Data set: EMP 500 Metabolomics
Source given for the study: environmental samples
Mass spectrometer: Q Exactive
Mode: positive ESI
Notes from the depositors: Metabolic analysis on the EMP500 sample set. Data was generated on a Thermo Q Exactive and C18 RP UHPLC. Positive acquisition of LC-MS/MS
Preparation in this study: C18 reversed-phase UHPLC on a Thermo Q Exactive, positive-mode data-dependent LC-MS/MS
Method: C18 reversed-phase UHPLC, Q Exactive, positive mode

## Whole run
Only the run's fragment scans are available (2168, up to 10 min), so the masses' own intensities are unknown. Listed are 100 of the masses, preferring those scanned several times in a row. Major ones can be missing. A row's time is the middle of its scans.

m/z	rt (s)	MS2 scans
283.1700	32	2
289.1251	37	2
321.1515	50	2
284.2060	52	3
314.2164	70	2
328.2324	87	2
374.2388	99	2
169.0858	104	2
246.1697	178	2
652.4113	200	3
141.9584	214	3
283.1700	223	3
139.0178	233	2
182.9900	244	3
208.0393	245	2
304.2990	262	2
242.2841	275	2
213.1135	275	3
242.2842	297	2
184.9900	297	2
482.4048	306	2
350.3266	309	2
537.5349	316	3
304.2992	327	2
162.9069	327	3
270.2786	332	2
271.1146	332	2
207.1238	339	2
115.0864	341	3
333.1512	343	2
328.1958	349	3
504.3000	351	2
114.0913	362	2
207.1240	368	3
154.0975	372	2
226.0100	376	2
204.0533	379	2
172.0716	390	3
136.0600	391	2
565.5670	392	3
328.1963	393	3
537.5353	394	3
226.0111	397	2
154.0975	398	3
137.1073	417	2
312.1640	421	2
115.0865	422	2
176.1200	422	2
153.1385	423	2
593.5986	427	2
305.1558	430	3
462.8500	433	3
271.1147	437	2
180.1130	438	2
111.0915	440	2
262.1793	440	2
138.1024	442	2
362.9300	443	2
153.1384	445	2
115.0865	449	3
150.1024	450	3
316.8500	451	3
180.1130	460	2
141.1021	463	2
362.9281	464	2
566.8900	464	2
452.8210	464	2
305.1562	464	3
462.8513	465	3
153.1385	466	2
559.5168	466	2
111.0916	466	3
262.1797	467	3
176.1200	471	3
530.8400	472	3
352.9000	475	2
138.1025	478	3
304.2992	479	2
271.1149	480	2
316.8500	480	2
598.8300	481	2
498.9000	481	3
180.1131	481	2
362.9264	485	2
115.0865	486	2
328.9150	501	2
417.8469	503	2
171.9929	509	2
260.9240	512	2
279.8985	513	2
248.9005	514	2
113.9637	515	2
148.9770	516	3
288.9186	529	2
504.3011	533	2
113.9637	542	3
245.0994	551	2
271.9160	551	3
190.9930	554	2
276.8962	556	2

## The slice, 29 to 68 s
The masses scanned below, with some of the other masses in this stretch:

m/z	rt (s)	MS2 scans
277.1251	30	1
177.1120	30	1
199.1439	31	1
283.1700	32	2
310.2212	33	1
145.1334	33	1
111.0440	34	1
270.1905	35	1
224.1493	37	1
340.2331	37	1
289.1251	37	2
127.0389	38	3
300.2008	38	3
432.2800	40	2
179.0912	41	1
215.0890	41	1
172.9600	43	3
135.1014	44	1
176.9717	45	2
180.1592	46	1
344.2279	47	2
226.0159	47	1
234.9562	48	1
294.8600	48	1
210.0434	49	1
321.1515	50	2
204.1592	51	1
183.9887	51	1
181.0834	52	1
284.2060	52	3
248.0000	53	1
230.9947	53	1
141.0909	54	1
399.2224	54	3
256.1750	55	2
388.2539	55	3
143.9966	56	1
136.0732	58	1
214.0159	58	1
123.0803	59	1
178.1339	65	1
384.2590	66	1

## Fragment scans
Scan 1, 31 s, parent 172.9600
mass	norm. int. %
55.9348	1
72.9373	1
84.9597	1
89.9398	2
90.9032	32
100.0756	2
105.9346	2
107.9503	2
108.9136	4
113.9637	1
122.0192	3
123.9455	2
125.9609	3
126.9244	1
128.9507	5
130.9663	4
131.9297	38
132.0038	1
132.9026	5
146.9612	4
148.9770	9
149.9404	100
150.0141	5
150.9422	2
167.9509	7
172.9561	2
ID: Likely inorganic or metal-containing ion. (p = 0.80)

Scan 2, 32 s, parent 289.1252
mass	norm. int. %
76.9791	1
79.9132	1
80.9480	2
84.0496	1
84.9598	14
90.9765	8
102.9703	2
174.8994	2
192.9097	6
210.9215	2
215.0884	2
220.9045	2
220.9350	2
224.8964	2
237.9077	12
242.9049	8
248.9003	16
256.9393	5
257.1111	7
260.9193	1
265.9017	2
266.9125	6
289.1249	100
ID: Ion formula C11H22NaO7+; adduct and structure open. This ion alone may not settle the call.

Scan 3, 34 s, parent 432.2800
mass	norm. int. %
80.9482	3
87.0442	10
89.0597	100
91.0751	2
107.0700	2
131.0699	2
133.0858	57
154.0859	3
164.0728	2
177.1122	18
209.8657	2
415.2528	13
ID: Likely Nonaethylene glycol, OCCOCCOCCOCCOCCOCCOCCOCCOCCO (C18H38O10, [M+NH4]+). (p = 0.87).
Chance of each structure for C18H38O10 [M+NH4]+: 87% Nonaethylene glycol, OCCOCCOCCOCCOCCOCCOCCOCCOCCO; 13% something else
Fragment ions: 87.0442: C4H7O2+; 89.0597: C4H9O2+ (piece *CCOCCO); 177.1122: C8H17O4+ (piece *CCOCCOCCOCCO); 415.2528: C18H39O10+ (loss of NH3)

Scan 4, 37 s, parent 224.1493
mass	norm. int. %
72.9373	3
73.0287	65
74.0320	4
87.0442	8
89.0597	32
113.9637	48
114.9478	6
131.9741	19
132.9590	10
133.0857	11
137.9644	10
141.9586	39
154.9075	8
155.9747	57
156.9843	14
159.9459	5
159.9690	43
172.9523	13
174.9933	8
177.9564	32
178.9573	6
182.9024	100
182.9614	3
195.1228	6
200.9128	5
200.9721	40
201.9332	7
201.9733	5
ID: Ion C9H22NO5+, likely [M+NH4]+ of C9H18O5; structure open. Some main peaks are unassigned, so the spectrum may be mixed.

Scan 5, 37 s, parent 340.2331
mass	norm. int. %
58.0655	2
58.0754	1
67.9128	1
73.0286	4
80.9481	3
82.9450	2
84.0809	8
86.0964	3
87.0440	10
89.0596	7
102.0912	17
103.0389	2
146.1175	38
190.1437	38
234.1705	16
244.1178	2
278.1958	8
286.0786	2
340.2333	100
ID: Ion formula probably C15H34NO7+. (p = 0.70).
Fragment ions: 58.0655: C3H8N+; 73.0286: C3H5O2+; 84.0809: C5H10N+; 86.0964: C5H12N+; 87.0440: C4H7O2+; 89.0596: C4H9O2+; 102.0912: C5H12NO+; 103.0389: C4H7O3+; 146.1175: C7H16NO2+; 190.1437: C9H20NO3+; 234.1705: C11H24NO4+; 278.1958: C13H28NO5+ (loss of C2H6O2); 340.2333: precursor

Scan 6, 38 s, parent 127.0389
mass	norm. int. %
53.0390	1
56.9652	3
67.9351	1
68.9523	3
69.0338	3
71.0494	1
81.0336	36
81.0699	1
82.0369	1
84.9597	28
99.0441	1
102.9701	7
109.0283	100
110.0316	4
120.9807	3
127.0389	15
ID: Ion formula C6H7O3+; adduct and structure open. (p = 1.00).
Fragment ions: 81.0336: C5H5O+ (loss of CH2O2); 109.0283: C6H5O2+ (loss of H2O); 127.0389: precursor

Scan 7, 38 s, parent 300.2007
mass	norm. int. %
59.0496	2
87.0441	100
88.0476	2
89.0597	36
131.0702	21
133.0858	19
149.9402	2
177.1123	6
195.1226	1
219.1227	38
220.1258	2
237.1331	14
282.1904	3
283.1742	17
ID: Likely Hexaethylene glycol, OCCOCCOCCOCCOCCOCCO (C12H26O7, [M+NH4]+). (p = 0.81).
Chance of each structure for C12H26O7 [M+NH4]+: 81% Hexaethylene glycol, OCCOCCOCCOCCOCCOCCO; 19% something else
Fragment ions: 87.0441: C4H7O2+; 89.0597: C4H9O2+ (piece *CCOCCO); 131.0702: C6H11O3+; 219.1227: C10H19O5+; 237.1331: C10H21O6+ (piece *OCCOCCOCCOCCOCCO); 283.1742: C12H27O7+ (loss of NH3)

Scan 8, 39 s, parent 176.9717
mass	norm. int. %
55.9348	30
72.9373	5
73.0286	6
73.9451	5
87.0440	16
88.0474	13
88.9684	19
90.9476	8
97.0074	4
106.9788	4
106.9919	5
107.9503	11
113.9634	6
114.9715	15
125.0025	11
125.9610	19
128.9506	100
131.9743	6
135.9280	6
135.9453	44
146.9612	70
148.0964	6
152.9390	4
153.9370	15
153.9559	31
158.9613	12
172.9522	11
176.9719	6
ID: Likely inorganic or metal-containing ion. (p = 0.80)

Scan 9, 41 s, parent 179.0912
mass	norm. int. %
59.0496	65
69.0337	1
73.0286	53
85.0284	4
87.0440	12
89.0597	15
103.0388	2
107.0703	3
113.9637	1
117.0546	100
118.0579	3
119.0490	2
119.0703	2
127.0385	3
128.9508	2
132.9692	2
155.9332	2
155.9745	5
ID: Ion C7H15O5+, likely [M+H]+ of C7H14O5; structure open. (p = 0.97).
Chance of each structure for C7H14O5 [M+H]+: 7% 2-(2-hydroxyethoxy)ethyl 2-methoxyacetate, COCC(=O)OCCOCCO; 6% methyl 2-[2-(2-hydroxyethoxy)ethoxy]acetate, COC(=O)COCCOCCO; 87% something else
Fragment ions: 59.0496: C3H7O+; 73.0286: C3H5O2+; 85.0284: C4H5O2+; 87.0440: C4H7O2+ (loss of C3H8O3); 89.0597: C4H9O2+ (loss of C3H6O3); 117.0546: C5H9O3+ (loss of C2H6O2)

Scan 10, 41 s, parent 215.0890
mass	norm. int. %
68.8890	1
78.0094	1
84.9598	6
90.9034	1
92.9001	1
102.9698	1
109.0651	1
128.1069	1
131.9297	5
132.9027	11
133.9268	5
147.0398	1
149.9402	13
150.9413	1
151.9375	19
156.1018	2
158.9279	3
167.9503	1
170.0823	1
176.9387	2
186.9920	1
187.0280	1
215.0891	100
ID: Ion formula probably C8H16NaO5+. This ion alone may not settle the call.

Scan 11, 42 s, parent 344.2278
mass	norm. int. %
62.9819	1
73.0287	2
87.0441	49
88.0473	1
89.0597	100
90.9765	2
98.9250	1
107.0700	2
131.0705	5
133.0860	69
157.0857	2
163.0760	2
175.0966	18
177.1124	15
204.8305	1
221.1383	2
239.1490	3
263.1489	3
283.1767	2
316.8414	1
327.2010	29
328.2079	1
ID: [M+NH4]+ of C14H30O8: heptaethylene glycol, OCCOCCOCCOCCOCCOCCOCCO. (p = 0.94).
Chance of each structure for C14H30O8 [M+NH4]+: 94% heptaethylene glycol, OCCOCCOCCOCCOCCOCCOCCO; 6% something else
Fragment ions: 87.0441: C4H7O2+; 89.0597: C4H9O2+ (piece *CCOCCO); 131.0705: C6H11O3+; 175.0966: C8H15O4+; 177.1124: C8H17O4+ (piece *CCOCCOCCOCCO); 327.2010: C14H31O8+ (loss of NH3)

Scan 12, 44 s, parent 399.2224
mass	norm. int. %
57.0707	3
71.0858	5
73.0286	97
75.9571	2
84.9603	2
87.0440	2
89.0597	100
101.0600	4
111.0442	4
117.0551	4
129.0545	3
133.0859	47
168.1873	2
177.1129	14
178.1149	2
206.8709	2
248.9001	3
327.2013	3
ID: Ion C17H35O10+, likely [M+H]+ of C17H34O10; structure open. (p = 0.93).
Chance of each structure for C17H34O10 [M+H]+: 17% O=COCCOCCOCCOCCOCCOCCOCCOCCO (in silico); 15% O=C(O)CCOCCOCCOCCOCCOCCOCCOCCO; 68% something else
Fragment ions: 71.0858: C5H11+; 73.0286: C3H5O2+; 89.0597: C4H9O2+; 177.1129: C8H17O4+

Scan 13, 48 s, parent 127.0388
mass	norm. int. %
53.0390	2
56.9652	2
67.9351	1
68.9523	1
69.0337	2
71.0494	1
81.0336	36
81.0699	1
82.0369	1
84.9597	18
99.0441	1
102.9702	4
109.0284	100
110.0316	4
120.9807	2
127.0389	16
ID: Ion formula C6H7O3+; adduct and structure open. (p = 1.00).
Fragment ions: 81.0336: C5H5O+ (loss of CH2O2); 109.0284: C6H5O2+ (loss of H2O); 127.0389: precursor

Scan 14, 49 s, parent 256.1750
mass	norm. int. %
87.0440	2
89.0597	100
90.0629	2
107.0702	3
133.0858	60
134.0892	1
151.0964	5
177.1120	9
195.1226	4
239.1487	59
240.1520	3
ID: [M+NH4]+ of C10H22O6: pentaethylene glycol, OCCOCCOCCOCCOCCO. (p = 0.91).
Chance of each structure for C10H22O6 [M+NH4]+: 91% pentaethylene glycol, OCCOCCOCCOCCOCCO; 9% something else
Fragment ions: 89.0597: C4H9O2+ (piece *CCOCCO); 151.0964: C6H15O4+ (piece *OCCOCCOCCO); 177.1120: C8H17O4+ (piece *CCOCCOCCOCCO); 239.1487: C10H23O6+ (loss of NH3)

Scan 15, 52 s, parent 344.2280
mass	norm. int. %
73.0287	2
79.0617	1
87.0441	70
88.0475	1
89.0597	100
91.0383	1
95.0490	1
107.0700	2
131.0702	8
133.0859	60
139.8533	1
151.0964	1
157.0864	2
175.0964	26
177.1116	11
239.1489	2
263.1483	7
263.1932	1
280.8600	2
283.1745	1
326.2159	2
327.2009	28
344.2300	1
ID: [M+NH4]+ of C14H30O8: heptaethylene glycol, OCCOCCOCCOCCOCCOCCOCCO. (p = 0.92).
Chance of each structure for C14H30O8 [M+NH4]+: 92% heptaethylene glycol, OCCOCCOCCOCCOCCOCCOCCO; 8% something else
Fragment ions: 87.0441: C4H7O2+; 89.0597: C4H9O2+ (piece *CCOCCO); 131.0702: C6H11O3+; 175.0964: C8H15O4+; 177.1116: C8H17O4+ (piece *CCOCCOCCOCCO); 263.1483: C12H23O6+; 327.2009: C14H31O8+ (loss of NH3); 344.2300: precursor

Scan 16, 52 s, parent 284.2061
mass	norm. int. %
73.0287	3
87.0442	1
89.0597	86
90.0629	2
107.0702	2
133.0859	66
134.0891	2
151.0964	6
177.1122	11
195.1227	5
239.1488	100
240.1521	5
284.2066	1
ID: Ion C12H30NO6+, likely [M+NH4]+ of C12H26O6; structure open. (p = 0.92). Class: Organooxygen compounds.
Chance of each structure for C12H26O6 [M+NH4]+: 54% 3,6,9,12,15-Pentaoxaheptadecan-1-ol, CCOCCOCCOCCOCCOCCO; 46% something else
Fragment ions: 89.0597: C4H9O2+; 151.0964: C6H15O4+; 195.1227: C8H19O5+ (loss of C4H11NO); 239.1488: C10H23O6+ (loss of C2H7N); 284.2066: precursor

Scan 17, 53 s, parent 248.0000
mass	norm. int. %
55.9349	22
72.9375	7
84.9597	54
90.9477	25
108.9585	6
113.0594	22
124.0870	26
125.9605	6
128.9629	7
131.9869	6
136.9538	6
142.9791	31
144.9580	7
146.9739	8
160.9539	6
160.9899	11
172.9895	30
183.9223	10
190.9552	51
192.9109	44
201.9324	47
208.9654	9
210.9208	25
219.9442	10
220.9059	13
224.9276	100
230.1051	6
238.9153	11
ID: Likely inorganic or metal-containing ion. (p = 0.65)

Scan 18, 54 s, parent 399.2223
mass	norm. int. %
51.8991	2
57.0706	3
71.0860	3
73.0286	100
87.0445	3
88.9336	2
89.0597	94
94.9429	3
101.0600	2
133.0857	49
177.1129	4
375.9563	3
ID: Ion C17H35O10+, likely [M+H]+ of C17H34O10; structure open. (p = 0.93).
Chance of each structure for C17H34O10 [M+H]+: 17% O=COCCOCCOCCOCCOCCOCCOCCOCCO (in silico); 15% O=C(O)CCOCCOCCOCCOCCOCCOCCOCCO; 68% something else
Fragment ions: 73.0286: C3H5O2+; 89.0597: C4H9O2+; 177.1129: C8H17O4+

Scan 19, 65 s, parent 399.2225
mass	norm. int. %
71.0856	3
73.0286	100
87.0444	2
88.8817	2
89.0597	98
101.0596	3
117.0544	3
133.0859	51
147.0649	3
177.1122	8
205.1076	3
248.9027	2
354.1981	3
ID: Ion C17H35O10+, likely [M+H]+ of C17H34O10; structure open. (p = 0.93).
Chance of each structure for C17H34O10 [M+H]+: 17% O=COCCOCCOCCOCCOCCOCCOCCOCCO (in silico); 15% O=C(O)CCOCCOCCOCCOCCOCCOCCOCCO; 68% something else
Fragment ions: 73.0286: C3H5O2+; 89.0597: C4H9O2+; 177.1122: C8H17O4+

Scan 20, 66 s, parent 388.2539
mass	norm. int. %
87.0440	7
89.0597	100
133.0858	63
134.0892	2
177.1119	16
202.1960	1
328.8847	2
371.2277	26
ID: [M+NH4]+ of C16H34O9: Octaethylene glycol, OCCOCCOCCOCCOCCOCCOCCOCCO. (p = 0.91).
Chance of each structure for C16H34O9 [M+NH4]+: 91% Octaethylene glycol, OCCOCCOCCOCCOCCOCCOCCOCCO; 9% something else
Fragment ions: 87.0440: C4H7O2+; 89.0597: C4H9O2+ (piece *CCOCCO); 177.1119: C8H17O4+ (piece *CCOCCOCCOCCO); 371.2277: C16H35O9+ (loss of NH3)

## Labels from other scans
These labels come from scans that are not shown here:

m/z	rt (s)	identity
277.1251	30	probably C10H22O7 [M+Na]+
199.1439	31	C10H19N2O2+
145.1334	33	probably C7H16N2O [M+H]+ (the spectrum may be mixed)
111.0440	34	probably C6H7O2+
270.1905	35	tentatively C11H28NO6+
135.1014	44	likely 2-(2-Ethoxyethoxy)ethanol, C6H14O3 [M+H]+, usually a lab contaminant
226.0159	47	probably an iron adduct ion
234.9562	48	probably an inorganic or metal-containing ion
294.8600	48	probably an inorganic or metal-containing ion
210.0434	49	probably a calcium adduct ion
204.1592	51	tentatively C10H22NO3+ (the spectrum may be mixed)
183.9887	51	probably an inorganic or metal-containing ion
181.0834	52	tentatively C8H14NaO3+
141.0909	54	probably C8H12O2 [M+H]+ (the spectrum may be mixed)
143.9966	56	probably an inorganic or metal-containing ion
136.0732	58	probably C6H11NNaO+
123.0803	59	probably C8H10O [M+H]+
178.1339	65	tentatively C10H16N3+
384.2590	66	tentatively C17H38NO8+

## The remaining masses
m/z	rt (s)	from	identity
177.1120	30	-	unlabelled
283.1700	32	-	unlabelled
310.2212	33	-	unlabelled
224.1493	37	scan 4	probably C9H18O5 [M+NH4]+ (the spectrum may be mixed)
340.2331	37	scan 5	tentatively C15H34NO7+
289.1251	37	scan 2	probably C11H22NaO7+
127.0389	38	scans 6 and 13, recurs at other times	C6H7O3+ (perhaps background, or a peak's tail)
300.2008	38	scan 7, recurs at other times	likely Hexaethylene glycol, C12H26O7 [M+NH4]+, usually a lab contaminant (perhaps background, or a peak's tail)
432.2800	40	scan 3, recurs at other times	likely Nonaethylene glycol, C18H38O10 [M+NH4]+, usually a lab contaminant (perhaps background, or a peak's tail)
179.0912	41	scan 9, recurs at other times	probably C7H14O5 [M+H]+ (perhaps background, or a peak's tail)
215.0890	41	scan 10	tentatively C8H16NaO5+
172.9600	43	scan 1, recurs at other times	probably an inorganic or metal-containing ion (perhaps background, or a peak's tail)
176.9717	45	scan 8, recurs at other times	probably an inorganic or metal-containing ion (perhaps background, or a peak's tail)
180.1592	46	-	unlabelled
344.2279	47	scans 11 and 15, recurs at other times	heptaethylene glycol, C14H30O8 [M+NH4]+, usually a lab contaminant (perhaps background, or a peak's tail)
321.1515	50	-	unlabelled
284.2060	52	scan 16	probably C12H26O6 [M+NH4]+
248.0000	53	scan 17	probably an inorganic or metal-containing ion
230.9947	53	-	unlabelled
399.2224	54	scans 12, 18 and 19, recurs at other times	probably C17H34O10 [M+H]+ (perhaps background, or a peak's tail)
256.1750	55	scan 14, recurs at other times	pentaethylene glycol, C10H22O6 [M+NH4]+, usually a lab contaminant (perhaps background, or a peak's tail)
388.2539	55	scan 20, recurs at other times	Octaethylene glycol, C16H34O9 [M+NH4]+, usually a lab contaminant (perhaps background, or a peak's tail)
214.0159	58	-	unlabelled